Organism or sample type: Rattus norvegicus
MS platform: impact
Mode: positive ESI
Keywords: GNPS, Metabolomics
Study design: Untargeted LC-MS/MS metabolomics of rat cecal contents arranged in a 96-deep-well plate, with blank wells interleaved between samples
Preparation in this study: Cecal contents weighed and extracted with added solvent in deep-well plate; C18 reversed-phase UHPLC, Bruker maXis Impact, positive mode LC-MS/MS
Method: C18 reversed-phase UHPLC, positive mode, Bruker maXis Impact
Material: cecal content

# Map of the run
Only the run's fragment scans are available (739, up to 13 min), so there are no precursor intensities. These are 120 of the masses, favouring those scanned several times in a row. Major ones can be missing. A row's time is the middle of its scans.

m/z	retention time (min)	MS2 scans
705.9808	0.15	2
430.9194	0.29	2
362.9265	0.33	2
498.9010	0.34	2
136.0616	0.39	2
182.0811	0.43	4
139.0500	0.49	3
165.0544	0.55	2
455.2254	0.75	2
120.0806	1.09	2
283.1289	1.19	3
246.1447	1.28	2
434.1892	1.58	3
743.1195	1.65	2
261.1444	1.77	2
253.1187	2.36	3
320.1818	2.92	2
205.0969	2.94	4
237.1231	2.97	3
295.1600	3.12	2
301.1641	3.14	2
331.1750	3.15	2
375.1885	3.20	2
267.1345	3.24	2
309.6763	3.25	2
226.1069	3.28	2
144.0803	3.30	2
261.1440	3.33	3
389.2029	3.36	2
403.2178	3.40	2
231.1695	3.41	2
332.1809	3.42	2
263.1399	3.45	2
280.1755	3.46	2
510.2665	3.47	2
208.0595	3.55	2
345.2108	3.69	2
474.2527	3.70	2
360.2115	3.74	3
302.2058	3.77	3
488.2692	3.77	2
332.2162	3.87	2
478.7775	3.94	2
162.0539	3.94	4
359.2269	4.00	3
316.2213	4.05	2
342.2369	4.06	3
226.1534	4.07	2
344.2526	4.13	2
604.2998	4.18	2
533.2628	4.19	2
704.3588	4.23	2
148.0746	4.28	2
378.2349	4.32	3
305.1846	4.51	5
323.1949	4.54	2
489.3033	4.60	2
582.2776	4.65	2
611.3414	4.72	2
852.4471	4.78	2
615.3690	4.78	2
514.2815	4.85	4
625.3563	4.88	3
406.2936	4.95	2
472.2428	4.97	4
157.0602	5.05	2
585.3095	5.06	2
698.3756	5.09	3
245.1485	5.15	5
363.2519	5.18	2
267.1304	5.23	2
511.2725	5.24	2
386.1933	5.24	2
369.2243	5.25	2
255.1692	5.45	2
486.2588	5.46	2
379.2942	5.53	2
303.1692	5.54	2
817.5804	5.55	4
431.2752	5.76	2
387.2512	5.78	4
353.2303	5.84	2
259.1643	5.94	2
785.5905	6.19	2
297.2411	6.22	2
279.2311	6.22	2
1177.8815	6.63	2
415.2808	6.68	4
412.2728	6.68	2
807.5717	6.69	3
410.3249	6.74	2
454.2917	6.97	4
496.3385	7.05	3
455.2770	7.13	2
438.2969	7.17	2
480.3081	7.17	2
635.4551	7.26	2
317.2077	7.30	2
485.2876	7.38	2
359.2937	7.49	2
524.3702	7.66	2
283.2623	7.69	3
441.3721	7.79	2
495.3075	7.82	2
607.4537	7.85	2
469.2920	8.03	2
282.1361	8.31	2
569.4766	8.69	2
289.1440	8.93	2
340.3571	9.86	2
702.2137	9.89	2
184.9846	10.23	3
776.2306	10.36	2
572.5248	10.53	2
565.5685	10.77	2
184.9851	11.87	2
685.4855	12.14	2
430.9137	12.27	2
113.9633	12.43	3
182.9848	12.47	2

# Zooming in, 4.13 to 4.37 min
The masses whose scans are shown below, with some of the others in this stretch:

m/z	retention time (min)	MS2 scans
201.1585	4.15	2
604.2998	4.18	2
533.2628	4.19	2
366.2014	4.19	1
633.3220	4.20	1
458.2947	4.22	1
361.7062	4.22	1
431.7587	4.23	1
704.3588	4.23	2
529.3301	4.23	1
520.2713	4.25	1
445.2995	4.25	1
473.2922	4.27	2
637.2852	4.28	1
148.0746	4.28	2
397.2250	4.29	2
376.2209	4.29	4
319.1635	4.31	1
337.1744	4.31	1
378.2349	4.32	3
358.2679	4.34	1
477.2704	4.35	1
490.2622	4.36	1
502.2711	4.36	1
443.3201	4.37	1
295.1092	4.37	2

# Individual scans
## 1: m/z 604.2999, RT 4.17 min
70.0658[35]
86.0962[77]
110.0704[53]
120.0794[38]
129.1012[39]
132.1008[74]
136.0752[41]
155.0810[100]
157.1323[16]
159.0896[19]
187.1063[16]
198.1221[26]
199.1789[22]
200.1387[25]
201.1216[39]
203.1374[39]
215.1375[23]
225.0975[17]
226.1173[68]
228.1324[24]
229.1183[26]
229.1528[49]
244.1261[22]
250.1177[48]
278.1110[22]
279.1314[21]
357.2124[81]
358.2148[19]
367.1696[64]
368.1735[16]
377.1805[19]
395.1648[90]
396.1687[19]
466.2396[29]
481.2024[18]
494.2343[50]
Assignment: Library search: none. Formula: undetermined. Fragments with one fitting formula: 110.0704 C5H8N3+, 86.0962 C5H12N+, 70.0658 C4H8N+. Commonly read as 110.0704 (histidine immonium), 86.0962 (leucine or isoleucine immonium), 70.0658 (proline immonium), though other structures fit.

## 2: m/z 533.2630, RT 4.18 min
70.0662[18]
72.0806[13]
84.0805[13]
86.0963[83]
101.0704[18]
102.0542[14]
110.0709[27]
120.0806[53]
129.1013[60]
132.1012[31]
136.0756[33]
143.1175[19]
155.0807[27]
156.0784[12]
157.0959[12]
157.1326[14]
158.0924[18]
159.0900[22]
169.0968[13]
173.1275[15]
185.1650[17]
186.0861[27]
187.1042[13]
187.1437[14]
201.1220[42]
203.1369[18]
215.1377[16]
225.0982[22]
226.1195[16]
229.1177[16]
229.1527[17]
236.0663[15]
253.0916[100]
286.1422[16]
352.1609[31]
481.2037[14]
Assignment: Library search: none. Formula: undetermined. Fragments with one fitting formula: 136.0756 C8H10NO+, 102.0542 C4H8NO2+, 101.0704 C4H9N2O+, 86.0963 C5H12N+, 84.0805 C5H10N+, 72.0806 C4H10N+. Commonly read as 136.0756 (tyrosine immonium), 86.0963 (leucine or isoleucine immonium), though other structures fit.

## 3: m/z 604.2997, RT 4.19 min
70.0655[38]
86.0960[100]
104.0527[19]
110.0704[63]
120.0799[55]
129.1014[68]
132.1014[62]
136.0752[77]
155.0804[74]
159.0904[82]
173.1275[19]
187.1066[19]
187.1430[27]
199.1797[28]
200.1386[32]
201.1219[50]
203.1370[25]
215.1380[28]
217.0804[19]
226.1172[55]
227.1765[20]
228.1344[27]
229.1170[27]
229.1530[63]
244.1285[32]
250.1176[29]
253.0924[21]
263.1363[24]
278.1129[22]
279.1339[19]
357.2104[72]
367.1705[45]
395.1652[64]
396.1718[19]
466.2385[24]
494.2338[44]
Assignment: Best ion formula, uncertain: C29H42N5O9+. This spectrum alone may not be enough to confirm it.
Peak assignments:
- 70.0655 = C4H8N+
- 86.0960 = C5H12N+
- 110.0704 = C5H8N3+
- 132.1014 = C6H14NO2+
- 136.0752 = C8H10NO+
- 155.0804 = C7H11N2O2+
- 159.0904 = C10H11N2+
- 173.1275 = C8H17N2O2+
- 187.1066 = C8H15N2O3+
- 187.1430 = C9H19N2O2+
- 199.1797 = C11H23N2O+
- 200.1386 = C9H18N3O2+
- 201.1219 = C9H17N2O3+
- 215.1380 = C10H19N2O3+
- 217.0804 = C8H13N2O5+
- 226.1172 = C10H16N3O3+
- 228.1344 = C10H18N3O3+
- 229.1170 = C10H17N2O4+
- 229.1530 = C11H21N2O3+
- 244.1285 = C10H18N3O4+
- 250.1176 = C12H16N3O3+
- 278.1129 = C13H16N3O4+
- 279.1339 = C14H19N2O4+
- 367.1705 = C14H27N2O9+
- 396.1718 = C13H26N5O9+
- 466.2385 = C22H34N4O7+•
- 494.2338 = C25H36NO9+
Ranked candidates for C29H41N5O9 [M+H]+:
- beta-casochemotide-1, CC(C)C(NC(=O)C1CCCN1C(=O)C(N)Cc1ccc(O)cc1)C(=O)NC(CCC(=O)O)C(=O)N1CCCC1C(=O)O (0.38)
- something else (0.62)

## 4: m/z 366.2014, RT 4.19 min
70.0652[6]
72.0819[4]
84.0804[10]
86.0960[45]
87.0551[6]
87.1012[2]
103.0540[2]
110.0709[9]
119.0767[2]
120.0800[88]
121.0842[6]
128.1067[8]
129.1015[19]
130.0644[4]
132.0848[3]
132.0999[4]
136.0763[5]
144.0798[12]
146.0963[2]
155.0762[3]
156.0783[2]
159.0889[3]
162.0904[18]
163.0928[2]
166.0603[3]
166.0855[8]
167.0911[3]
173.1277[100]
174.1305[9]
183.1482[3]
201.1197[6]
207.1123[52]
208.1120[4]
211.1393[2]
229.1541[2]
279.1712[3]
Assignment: Tentatively Ser-Leu-Phe, CC(C)CC(NC(=O)C(N)CO)C(=O)NC(Cc1ccccc1)C(=O)O or a related isomer (C18H27N3O5, [M+H]+).
Peak assignments:
- 70.0652 = C4H8N+
- 84.0804 = C5H10N+
- 86.0960 = C5H12N+
- 87.0551 = C3H7N2O+
- 110.0709 = C5H8N3+
- 128.1067 = C7H14NO+
- 130.0644 = C9H8N+
- 144.0798 = C10H10N+
- 162.0904 = C10H12NO+
- 166.0855 = C9H12NO2+
- 173.1277 = C8H17N2O2+
- 207.1123 = C11H15N2O2+
Ranked candidates for C18H27N3O5 [M+H]+:
- Ser-Leu-Phe, CC(C)CC(NC(=O)C(N)CO)C(=O)NC(Cc1ccccc1)C(=O)O (0.25)
- Ser-Ile-Phe, CCC(C)C(NC(=O)C(N)CO)C(=O)NC(Cc1ccccc1)C(=O)O (0.07)
- something else (0.68)

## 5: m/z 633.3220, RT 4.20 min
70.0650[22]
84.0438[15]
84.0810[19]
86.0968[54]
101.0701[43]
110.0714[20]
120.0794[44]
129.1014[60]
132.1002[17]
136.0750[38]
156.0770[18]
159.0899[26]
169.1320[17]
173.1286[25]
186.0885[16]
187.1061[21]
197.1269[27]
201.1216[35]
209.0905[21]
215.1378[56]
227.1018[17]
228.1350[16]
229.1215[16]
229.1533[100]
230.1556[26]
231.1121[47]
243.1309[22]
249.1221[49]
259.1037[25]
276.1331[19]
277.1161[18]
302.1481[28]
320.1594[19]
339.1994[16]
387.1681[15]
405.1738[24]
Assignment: C30H45N6O9+; most likely C30H44N6O9 as [M+H]+. No structure assigned. A better scan would help confirm this.
Peak assignments:
- 70.0650 = C4H8N+
- 84.0438 = C4H6NO+
- 84.0810 = C5H10N+
- 86.0968 = C5H12N+
- 101.0701 = C4H9N2O+
- 110.0714 = C5H8N3+
- 136.0750 = C8H10NO+
- 156.0770 = C6H10N3O2+
- 169.1320 = C9H17N2O+
- 173.1286 = C8H17N2O2+
- 187.1061 = C8H15N2O3+
- 197.1269 = C10H17N2O2+
- 201.1216 = C9H17N2O3+
- 209.0905 = C10H13N2O3+
- 215.1378 = C10H19N2O3+
- 229.1215 = C15H17O2+
- 229.1533 = C11H21N2O3+
- 231.1121 = C13H15N2O2+
- 243.1309 = C9H17N5O3+•
- 249.1221 = C13H17N2O3+
- 259.1037 = C9H15N4O5+
- 276.1331 = C14H18N3O3+
- 302.1481 = C16H20N3O3+
- 320.1594 = C16H22N3O4+
- 387.1681 = C21H25NO6+•

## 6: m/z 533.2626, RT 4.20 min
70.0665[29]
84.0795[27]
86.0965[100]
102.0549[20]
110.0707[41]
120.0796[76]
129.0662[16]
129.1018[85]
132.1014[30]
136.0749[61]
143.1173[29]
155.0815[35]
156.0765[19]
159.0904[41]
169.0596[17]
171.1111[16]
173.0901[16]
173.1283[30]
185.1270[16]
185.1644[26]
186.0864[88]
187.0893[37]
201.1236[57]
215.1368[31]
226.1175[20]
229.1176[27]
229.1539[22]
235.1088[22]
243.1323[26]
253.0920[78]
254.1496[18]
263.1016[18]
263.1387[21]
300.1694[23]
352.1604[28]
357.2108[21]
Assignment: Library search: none. Formula: undetermined. Fragments with one fitting formula: 169.0596 C7H9N2O3+, 159.0904 C10H11N2+, 102.0549 C4H8NO2+, 86.0965 C5H12N+, 84.0795 C5H10N+. Commonly read as 159.0904 (tryptophan immonium), 86.0965 (leucine or isoleucine immonium), 84.0795 (lysine or pipecolate immonium), though other structures fit.

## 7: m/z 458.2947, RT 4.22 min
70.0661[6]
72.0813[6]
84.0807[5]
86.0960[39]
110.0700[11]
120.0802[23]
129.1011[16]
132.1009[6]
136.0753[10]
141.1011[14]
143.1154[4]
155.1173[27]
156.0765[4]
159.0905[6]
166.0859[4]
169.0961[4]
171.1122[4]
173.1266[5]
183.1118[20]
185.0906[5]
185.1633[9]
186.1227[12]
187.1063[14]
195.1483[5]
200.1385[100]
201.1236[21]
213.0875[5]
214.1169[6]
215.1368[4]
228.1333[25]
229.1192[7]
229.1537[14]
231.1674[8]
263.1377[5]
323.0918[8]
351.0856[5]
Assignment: C21H40N5O6+; most likely C21H39N5O6 as [M+H]+. No structure assigned.
Peak assignments:
- 72.0813 = C4H10N+
- 84.0807 = C5H10N+
- 86.0960 = C5H12N+
- 110.0700 = C5H8N3+
- 132.1009 = C6H14NO2+
- 136.0753 = C8H10NO+
- 141.1011 = C7H13N2O+
- 155.1173 = C8H15N2O+
- 156.0765 = C6H10N3O2+
- 159.0905 = C10H11N2+
- 166.0859 = C9H12NO2+
- 183.1118 = C9H15N2O2+
- 185.0906 = C8H13N2O3+
- 185.1633 = C10H21N2O+
- 186.1227 = C8H16N3O2+
- 187.1063 = C8H15N2O3+
- 195.1483 = C11H19N2O+
- 200.1385 = C9H18N3O2+
- 201.1236 = C9H17N2O3+
- 213.0875 = C9H13N2O4+
- 214.1169 = C9H16N3O3+
- 228.1333 = C10H18N3O3+
- 229.1537 = C11H21N2O3+

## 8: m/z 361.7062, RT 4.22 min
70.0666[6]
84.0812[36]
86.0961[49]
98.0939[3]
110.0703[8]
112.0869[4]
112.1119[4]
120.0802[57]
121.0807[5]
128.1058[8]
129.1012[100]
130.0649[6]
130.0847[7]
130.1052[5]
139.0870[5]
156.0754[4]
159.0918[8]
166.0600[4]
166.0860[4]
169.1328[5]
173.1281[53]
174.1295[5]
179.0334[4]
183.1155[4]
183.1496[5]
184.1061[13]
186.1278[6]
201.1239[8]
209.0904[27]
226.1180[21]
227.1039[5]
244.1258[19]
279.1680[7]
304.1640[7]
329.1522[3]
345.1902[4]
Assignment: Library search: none. Formula: undetermined. Fragments with one fitting formula: 130.0649 C9H8N+, 110.0703 C5H8N3+, 86.0961 C5H12N+, 84.0812 C5H10N+. Commonly read as 86.0961 (leucine or isoleucine immonium), 84.0812 (lysine or pipecolate immonium), though other structures fit.

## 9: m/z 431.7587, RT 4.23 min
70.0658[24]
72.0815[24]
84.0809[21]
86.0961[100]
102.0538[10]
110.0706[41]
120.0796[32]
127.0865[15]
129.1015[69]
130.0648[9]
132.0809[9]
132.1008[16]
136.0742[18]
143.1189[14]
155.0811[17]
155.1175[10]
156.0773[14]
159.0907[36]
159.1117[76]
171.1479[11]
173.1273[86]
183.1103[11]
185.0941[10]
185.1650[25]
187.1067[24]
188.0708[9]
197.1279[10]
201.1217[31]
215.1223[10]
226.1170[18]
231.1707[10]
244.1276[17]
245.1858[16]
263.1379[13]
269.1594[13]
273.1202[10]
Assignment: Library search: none. Formula: undetermined. Fragments with one fitting formula: 159.0907 C10H11N2+, 132.0809 C9H10N+, 130.0648 C9H8N+, 127.0865 C6H11N2O+, 110.0706 C5H8N3+, 102.0538 C4H8NO2+, 86.0961 C5H12N+, 84.0809 C5H10N+, 72.0815 C4H10N+, 70.0658 C4H8N+. Commonly read as 159.0907 (tryptophan immonium), 110.0706 (histidine immonium), 86.0961 (leucine or isoleucine immonium), though other structures fit.

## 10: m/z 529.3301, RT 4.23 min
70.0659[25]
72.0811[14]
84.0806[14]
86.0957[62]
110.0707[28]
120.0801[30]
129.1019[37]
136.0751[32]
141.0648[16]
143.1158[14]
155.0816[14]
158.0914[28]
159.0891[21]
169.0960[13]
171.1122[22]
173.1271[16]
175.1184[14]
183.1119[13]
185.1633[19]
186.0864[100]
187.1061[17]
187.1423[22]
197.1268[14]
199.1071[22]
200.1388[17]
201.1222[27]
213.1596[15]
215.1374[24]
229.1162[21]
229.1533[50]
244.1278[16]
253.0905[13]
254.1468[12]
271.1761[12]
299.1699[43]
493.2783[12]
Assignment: Best ion formula, uncertain: C24H45N6O7+. This spectrum alone may not be enough to confirm it.
Peak assignments:
- 70.0659 = C4H8N+
- 72.0811 = C4H10N+
- 84.0806 = C5H10N+
- 86.0957 = C5H12N+
- 110.0707 = C5H8N3+
- 136.0751 = C8H10NO+
- 141.0648 = C6H9N2O2+
- 155.0816 = C7H11N2O2+
- 158.0914 = C6H12N3O2+
- 169.0960 = C8H13N2O2+
- 171.1122 = C8H15N2O2+
- 173.1271 = C8H17N2O2+
- 175.1184 = C6H15N4O2+
- 183.1119 = C9H15N2O2+
- 185.1633 = C10H21N2O+
- 186.0864 = C7H12N3O3+
- 187.1061 = C8H15N2O3+
- 197.1268 = C10H17N2O2+
- 199.1071 = C9H15N2O3+
- 200.1388 = C9H18N3O2+
- 201.1222 = C9H17N2O3+
- 213.1596 = C11H21N2O2+
- 215.1374 = C10H19N2O3+
- 229.1533 = C11H21N2O3+
- 244.1278 = C10H18N3O4+
- 253.0905 = C10H13N4O4+
- 271.1761 = C12H23N4O3+
- 299.1699 = C13H23N4O4+

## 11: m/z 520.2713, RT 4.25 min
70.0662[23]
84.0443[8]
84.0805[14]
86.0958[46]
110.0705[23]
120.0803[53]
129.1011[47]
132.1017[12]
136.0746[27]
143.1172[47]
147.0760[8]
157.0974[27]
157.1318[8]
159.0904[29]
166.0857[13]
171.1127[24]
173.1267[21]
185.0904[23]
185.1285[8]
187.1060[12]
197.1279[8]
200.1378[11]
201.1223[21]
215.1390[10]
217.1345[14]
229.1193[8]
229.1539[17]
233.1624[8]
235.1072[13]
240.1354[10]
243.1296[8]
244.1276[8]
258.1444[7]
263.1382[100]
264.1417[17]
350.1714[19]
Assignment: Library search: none. Formula: undetermined. Fragments with one fitting formula: 159.0904 C10H11N2+, 132.1017 C6H14NO2+, 110.0705 C5H8N3+, 86.0958 C5H12N+, 84.0805 C5H10N+, 84.0443 C4H6NO+. Commonly read as 159.0904 (tryptophan immonium), 110.0705 (histidine immonium), 86.0958 (leucine or isoleucine immonium), though other structures fit.

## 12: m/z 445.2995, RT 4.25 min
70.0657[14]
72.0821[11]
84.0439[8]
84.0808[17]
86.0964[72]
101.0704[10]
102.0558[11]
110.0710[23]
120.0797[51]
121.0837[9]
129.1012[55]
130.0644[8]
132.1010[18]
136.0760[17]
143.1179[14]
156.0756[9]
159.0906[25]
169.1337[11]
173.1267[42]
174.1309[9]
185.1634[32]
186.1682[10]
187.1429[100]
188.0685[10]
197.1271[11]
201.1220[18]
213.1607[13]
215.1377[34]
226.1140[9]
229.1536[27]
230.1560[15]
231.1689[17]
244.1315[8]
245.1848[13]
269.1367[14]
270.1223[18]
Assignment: C21H41N4O6+; most likely C21H40N4O6 as [M+H]+. No structure assigned.
Peak assignments:
- 70.0657 = C4H8N+
- 84.0439 = C4H6NO+
- 84.0808 = C5H10N+
- 86.0964 = C5H12N+
- 101.0704 = C4H9N2O+
- 110.0710 = C5H8N3+
- 130.0644 = C9H8N+
- 132.1010 = C6H14NO2+
- 136.0760 = C8H10NO+
- 143.1179 = C7H15N2O+
- 156.0756 = C6H10N3O2+
- 159.0906 = C10H11N2+
- 169.1337 = C9H17N2O+
- 173.1267 = C8H17N2O2+
- 185.1634 = C10H21N2O+
- 187.1429 = C9H19N2O2+
- 197.1271 = C10H17N2O2+
- 201.1220 = C9H17N2O3+
- 215.1377 = C10H19N2O3+
- 229.1536 = C11H21N2O3+
- 231.1689 = C11H23N2O3+
- 244.1315 = C15H18NO2+
- 245.1848 = C12H25N2O3+
- 269.1367 = C14H21O5+

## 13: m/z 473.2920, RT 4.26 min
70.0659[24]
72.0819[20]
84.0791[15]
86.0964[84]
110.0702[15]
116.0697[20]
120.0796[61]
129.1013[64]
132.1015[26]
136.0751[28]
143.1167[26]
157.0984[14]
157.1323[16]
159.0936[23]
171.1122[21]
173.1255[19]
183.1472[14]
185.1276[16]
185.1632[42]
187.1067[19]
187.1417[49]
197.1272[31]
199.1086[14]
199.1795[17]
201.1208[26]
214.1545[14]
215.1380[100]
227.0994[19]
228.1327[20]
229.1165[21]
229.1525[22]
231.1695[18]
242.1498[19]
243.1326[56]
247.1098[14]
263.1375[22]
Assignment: C22H41N4O7+; most likely C22H40N4O7 as [M+H]+. No structure assigned. A better scan would help confirm this.
Peak assignments:
- 70.0659 = C4H8N+
- 86.0964 = C5H12N+
- 110.0702 = C5H8N3+
- 116.0697 = C5H10NO2+
- 132.1015 = C6H14NO2+
- 136.0751 = C8H10NO+
- 143.1167 = C7H15N2O+
- 157.1323 = C8H17N2O+
- 171.1122 = C8H15N2O2+
- 185.1276 = C9H17N2O2+
- 185.1632 = C10H21N2O+
- 187.1067 = C8H15N2O3+
- 197.1272 = C10H17N2O2+
- 199.1086 = C12H13N3+•
- 199.1795 = C11H23N2O+
- 214.1545 = C10H20N3O2+
- 215.1380 = C10H19N2O3+
- 228.1327 = C10H18N3O3+
- 229.1165 = C10H17N2O4+
- 229.1525 = C11H21N2O3+
- 231.1695 = C11H23N2O3+
- 242.1498 = C11H20N3O3+
- 243.1326 = C11H19N2O4+
- 247.1098 = C18H15O+

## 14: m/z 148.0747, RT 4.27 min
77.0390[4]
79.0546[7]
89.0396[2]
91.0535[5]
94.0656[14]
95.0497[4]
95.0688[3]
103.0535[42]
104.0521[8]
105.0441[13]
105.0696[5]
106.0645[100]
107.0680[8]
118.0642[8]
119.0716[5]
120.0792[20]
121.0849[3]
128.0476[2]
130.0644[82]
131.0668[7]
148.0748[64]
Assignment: [M+H]+ of C9H9NO, probably O=C1CCc2ccccc2N1.
Peak assignments:
- 79.0546 = C6H7+ loss of C3H3NO
- 91.0535 = C7H7+ benzyl/tropylium
- 94.0656 = C6H8N+ loss of C3H2O
- 95.0497 = C6H7O+ loss of C3H3N
- 103.0535 = C8H7+ loss of CH3NO
- 105.0696 = C8H9+ loss of HNCO
- 106.0645 = C7H8N+ loss of C2H2O
- 118.0642 = C8H8N+ loss of CH2O
- 130.0644 = C9H8N+ loss of H2O
- 148.0748 = precursor
Ranked candidates for C9H9NO [M+H]+:
- O=C1CCc2ccccc2N1 (0.82)
- something else (0.18)

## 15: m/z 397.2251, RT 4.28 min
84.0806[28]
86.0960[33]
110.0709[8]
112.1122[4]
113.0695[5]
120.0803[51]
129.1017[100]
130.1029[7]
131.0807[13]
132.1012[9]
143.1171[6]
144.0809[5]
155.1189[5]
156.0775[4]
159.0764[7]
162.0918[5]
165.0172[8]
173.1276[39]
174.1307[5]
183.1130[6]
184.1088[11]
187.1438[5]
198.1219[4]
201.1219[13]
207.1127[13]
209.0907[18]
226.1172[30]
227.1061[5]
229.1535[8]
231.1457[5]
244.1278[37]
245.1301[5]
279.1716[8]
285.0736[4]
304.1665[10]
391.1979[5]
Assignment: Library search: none. Tentative formulas, best first: C19H33N4O3S+ 0.09. Fragments with one fitting formula: 144.0809 C10H10N+, 131.0807 C5H11N2O2+, 86.0960 C5H12N+, 84.0806 C5H10N+. Commonly read as 86.0960 (leucine or isoleucine immonium), 84.0806 (lysine or pipecolate immonium), though other structures fit.

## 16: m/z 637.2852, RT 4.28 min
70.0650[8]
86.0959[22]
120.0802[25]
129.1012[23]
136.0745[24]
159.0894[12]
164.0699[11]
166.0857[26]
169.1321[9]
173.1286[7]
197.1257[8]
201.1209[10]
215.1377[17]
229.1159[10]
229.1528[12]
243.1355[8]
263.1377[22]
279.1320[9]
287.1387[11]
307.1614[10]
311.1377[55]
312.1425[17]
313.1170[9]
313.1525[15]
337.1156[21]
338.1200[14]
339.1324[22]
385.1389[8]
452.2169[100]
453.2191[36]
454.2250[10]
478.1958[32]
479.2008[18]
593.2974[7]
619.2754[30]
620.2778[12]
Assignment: C33H41N4O9+; most likely C33H40N4O9 as [M+H]+. No structure assigned.
Peak assignments:
- 70.0650 = C4H8N+
- 86.0959 = C5H12N+
- 136.0745 = C8H10NO+
- 164.0699 = C9H10NO2+
- 166.0857 = C9H12NO2+
- 169.1321 = C9H17N2O+
- 173.1286 = C8H17N2O2+
- 215.1377 = C10H19N2O3+
- 229.1528 = C11H21N2O3+
- 263.1377 = C14H19N2O3+
- 279.1320 = C14H19N2O4+
- 287.1387 = C16H19N2O3+
- 311.1377 = C18H19N2O3+
- 313.1170 = C17H17N2O4+
- 313.1525 = C18H21N2O3+
- 337.1156 = C19H17N2O4+
- 339.1324 = C19H19N2O4+
- 385.1389 = C20H21N2O6+
- 452.2169 = C25H30N3O5+
- 478.1958 = C26H28N3O6+
- 479.2008 = C23H31N2O9+
- 593.2974 = C32H41N4O7+ loss of CO2
- 619.2754 = C33H39N4O8+ loss of H2O
Ranked candidates for C33H40N4O9 [M+H]+:
- CC1=C(CCC(=O)O)C(=Cc2[nH]c(CC3NC(=O)C(C(O)CO)=C3C)c(C)c2CCC(=O)O)N=C1C=C1NC(=O)C(C)=C1CCO (in silico) (0.06)
- Cc1c(C=O)[nH]c(Cc2[nH]c3c(c2C)C(=O)C(C(=O)O)C3c2[nH]c(CC3NC(=O)C(CO)C3C)c(C)c2CCC(=O)O)c1CCO (in silico) (0.04)
- something else (0.90)

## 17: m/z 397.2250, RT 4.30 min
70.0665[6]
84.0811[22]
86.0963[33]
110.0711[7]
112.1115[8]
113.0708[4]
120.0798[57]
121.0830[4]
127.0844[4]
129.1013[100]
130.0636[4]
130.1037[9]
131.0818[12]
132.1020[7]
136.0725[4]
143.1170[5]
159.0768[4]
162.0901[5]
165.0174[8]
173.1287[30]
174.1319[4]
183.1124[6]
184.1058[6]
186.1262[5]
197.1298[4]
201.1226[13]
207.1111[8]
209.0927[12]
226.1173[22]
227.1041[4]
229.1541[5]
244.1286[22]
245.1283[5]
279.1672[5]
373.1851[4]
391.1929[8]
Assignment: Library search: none. Tentative formulas, best first: C19H33N4O3S+ 0.09. Fragments with one fitting formula: 132.1020 C6H14NO2+, 112.1115 C7H14N+, 86.0963 C5H12N+, 84.0811 C5H10N+. Commonly read as 86.0963 (leucine or isoleucine immonium), 84.0811 (lysine or pipecolate immonium), though other structures fit.

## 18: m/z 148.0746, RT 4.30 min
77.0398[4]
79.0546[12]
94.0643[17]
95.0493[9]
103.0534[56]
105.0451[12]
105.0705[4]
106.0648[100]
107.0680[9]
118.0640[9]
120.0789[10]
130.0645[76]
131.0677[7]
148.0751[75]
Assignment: [M+H]+ of C9H9NO, probably O=C1CCc2ccccc2N1. Class: Quinolines and derivatives.
Peak assignments:
- 79.0546 = C6H7+ loss of C3H3NO
- 94.0643 = C6H8N+ loss of C3H2O
- 95.0493 = C6H7O+ loss of C3H3N
- 103.0534 = C8H7+ loss of CH3NO
- 105.0705 = C8H9+ loss of HNCO
- 106.0648 = C7H8N+ loss of C2H2O
- 118.0640 = C8H8N+ loss of CH2O
- 130.0645 = C9H8N+ loss of H2O
- 148.0751 = precursor
Ranked candidates for C9H9NO [M+H]+:
- O=C1CCc2ccccc2N1 (0.82)
- something else (0.18)

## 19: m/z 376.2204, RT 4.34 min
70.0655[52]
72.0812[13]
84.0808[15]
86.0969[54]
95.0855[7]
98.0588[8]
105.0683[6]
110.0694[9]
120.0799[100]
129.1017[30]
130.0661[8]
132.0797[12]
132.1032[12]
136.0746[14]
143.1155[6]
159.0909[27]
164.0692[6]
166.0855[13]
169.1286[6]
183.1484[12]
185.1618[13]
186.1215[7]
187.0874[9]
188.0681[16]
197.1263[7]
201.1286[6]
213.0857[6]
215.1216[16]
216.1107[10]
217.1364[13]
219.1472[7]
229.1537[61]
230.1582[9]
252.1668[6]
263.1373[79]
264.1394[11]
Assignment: C20H30N3O4+; most likely C20H29N3O4 as [M+H]+. No structure assigned.
Peak assignments:
- 70.0655 = C4H8N+
- 72.0812 = C4H10N+
- 84.0808 = C5H10N+
- 86.0969 = C5H12N+
- 95.0855 = C7H11+
- 98.0588 = C5H8NO+
- 132.0797 = C9H10N+
- 136.0746 = C8H10NO+
- 159.0909 = C10H11N2+
- 164.0692 = C9H10NO2+
- 166.0855 = C9H12NO2+
- 183.1484 = C10H19N2O+
- 213.0857 = C9H13N2O4+
- 219.1472 = C13H19N2O+
- 229.1537 = C11H21N2O3+
- 263.1373 = C14H19N2O3+

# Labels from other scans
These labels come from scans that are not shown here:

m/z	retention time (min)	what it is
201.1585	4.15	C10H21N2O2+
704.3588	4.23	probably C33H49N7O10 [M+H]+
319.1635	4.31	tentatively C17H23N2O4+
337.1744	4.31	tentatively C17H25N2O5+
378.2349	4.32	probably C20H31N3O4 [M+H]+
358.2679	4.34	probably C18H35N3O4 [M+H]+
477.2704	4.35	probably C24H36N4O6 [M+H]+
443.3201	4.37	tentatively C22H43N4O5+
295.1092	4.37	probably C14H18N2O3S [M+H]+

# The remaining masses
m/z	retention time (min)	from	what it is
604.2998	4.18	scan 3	tentatively C29H42N5O9+
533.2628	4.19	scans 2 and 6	unknown
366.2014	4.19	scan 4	tentatively Ser-Leu-Phe or an isomer, C18H27N3O5 [M+H]+
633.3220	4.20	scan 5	probably C30H44N6O9 [M+H]+
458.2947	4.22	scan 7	probably C21H39N5O6 [M+H]+
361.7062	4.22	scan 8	unknown
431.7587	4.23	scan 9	unknown
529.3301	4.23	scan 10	tentatively C24H45N6O7+
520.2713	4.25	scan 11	unknown
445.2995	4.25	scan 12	probably C21H40N4O6 [M+H]+
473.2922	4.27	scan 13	probably C22H40N4O7 [M+H]+
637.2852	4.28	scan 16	probably C33H40N4O9 [M+H]+
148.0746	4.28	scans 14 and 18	likely O=C1CCc2ccccc2N1, C9H9NO [M+H]+
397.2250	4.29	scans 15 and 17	unknown
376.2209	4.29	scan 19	probably C20H29N3O4 [M+H]+
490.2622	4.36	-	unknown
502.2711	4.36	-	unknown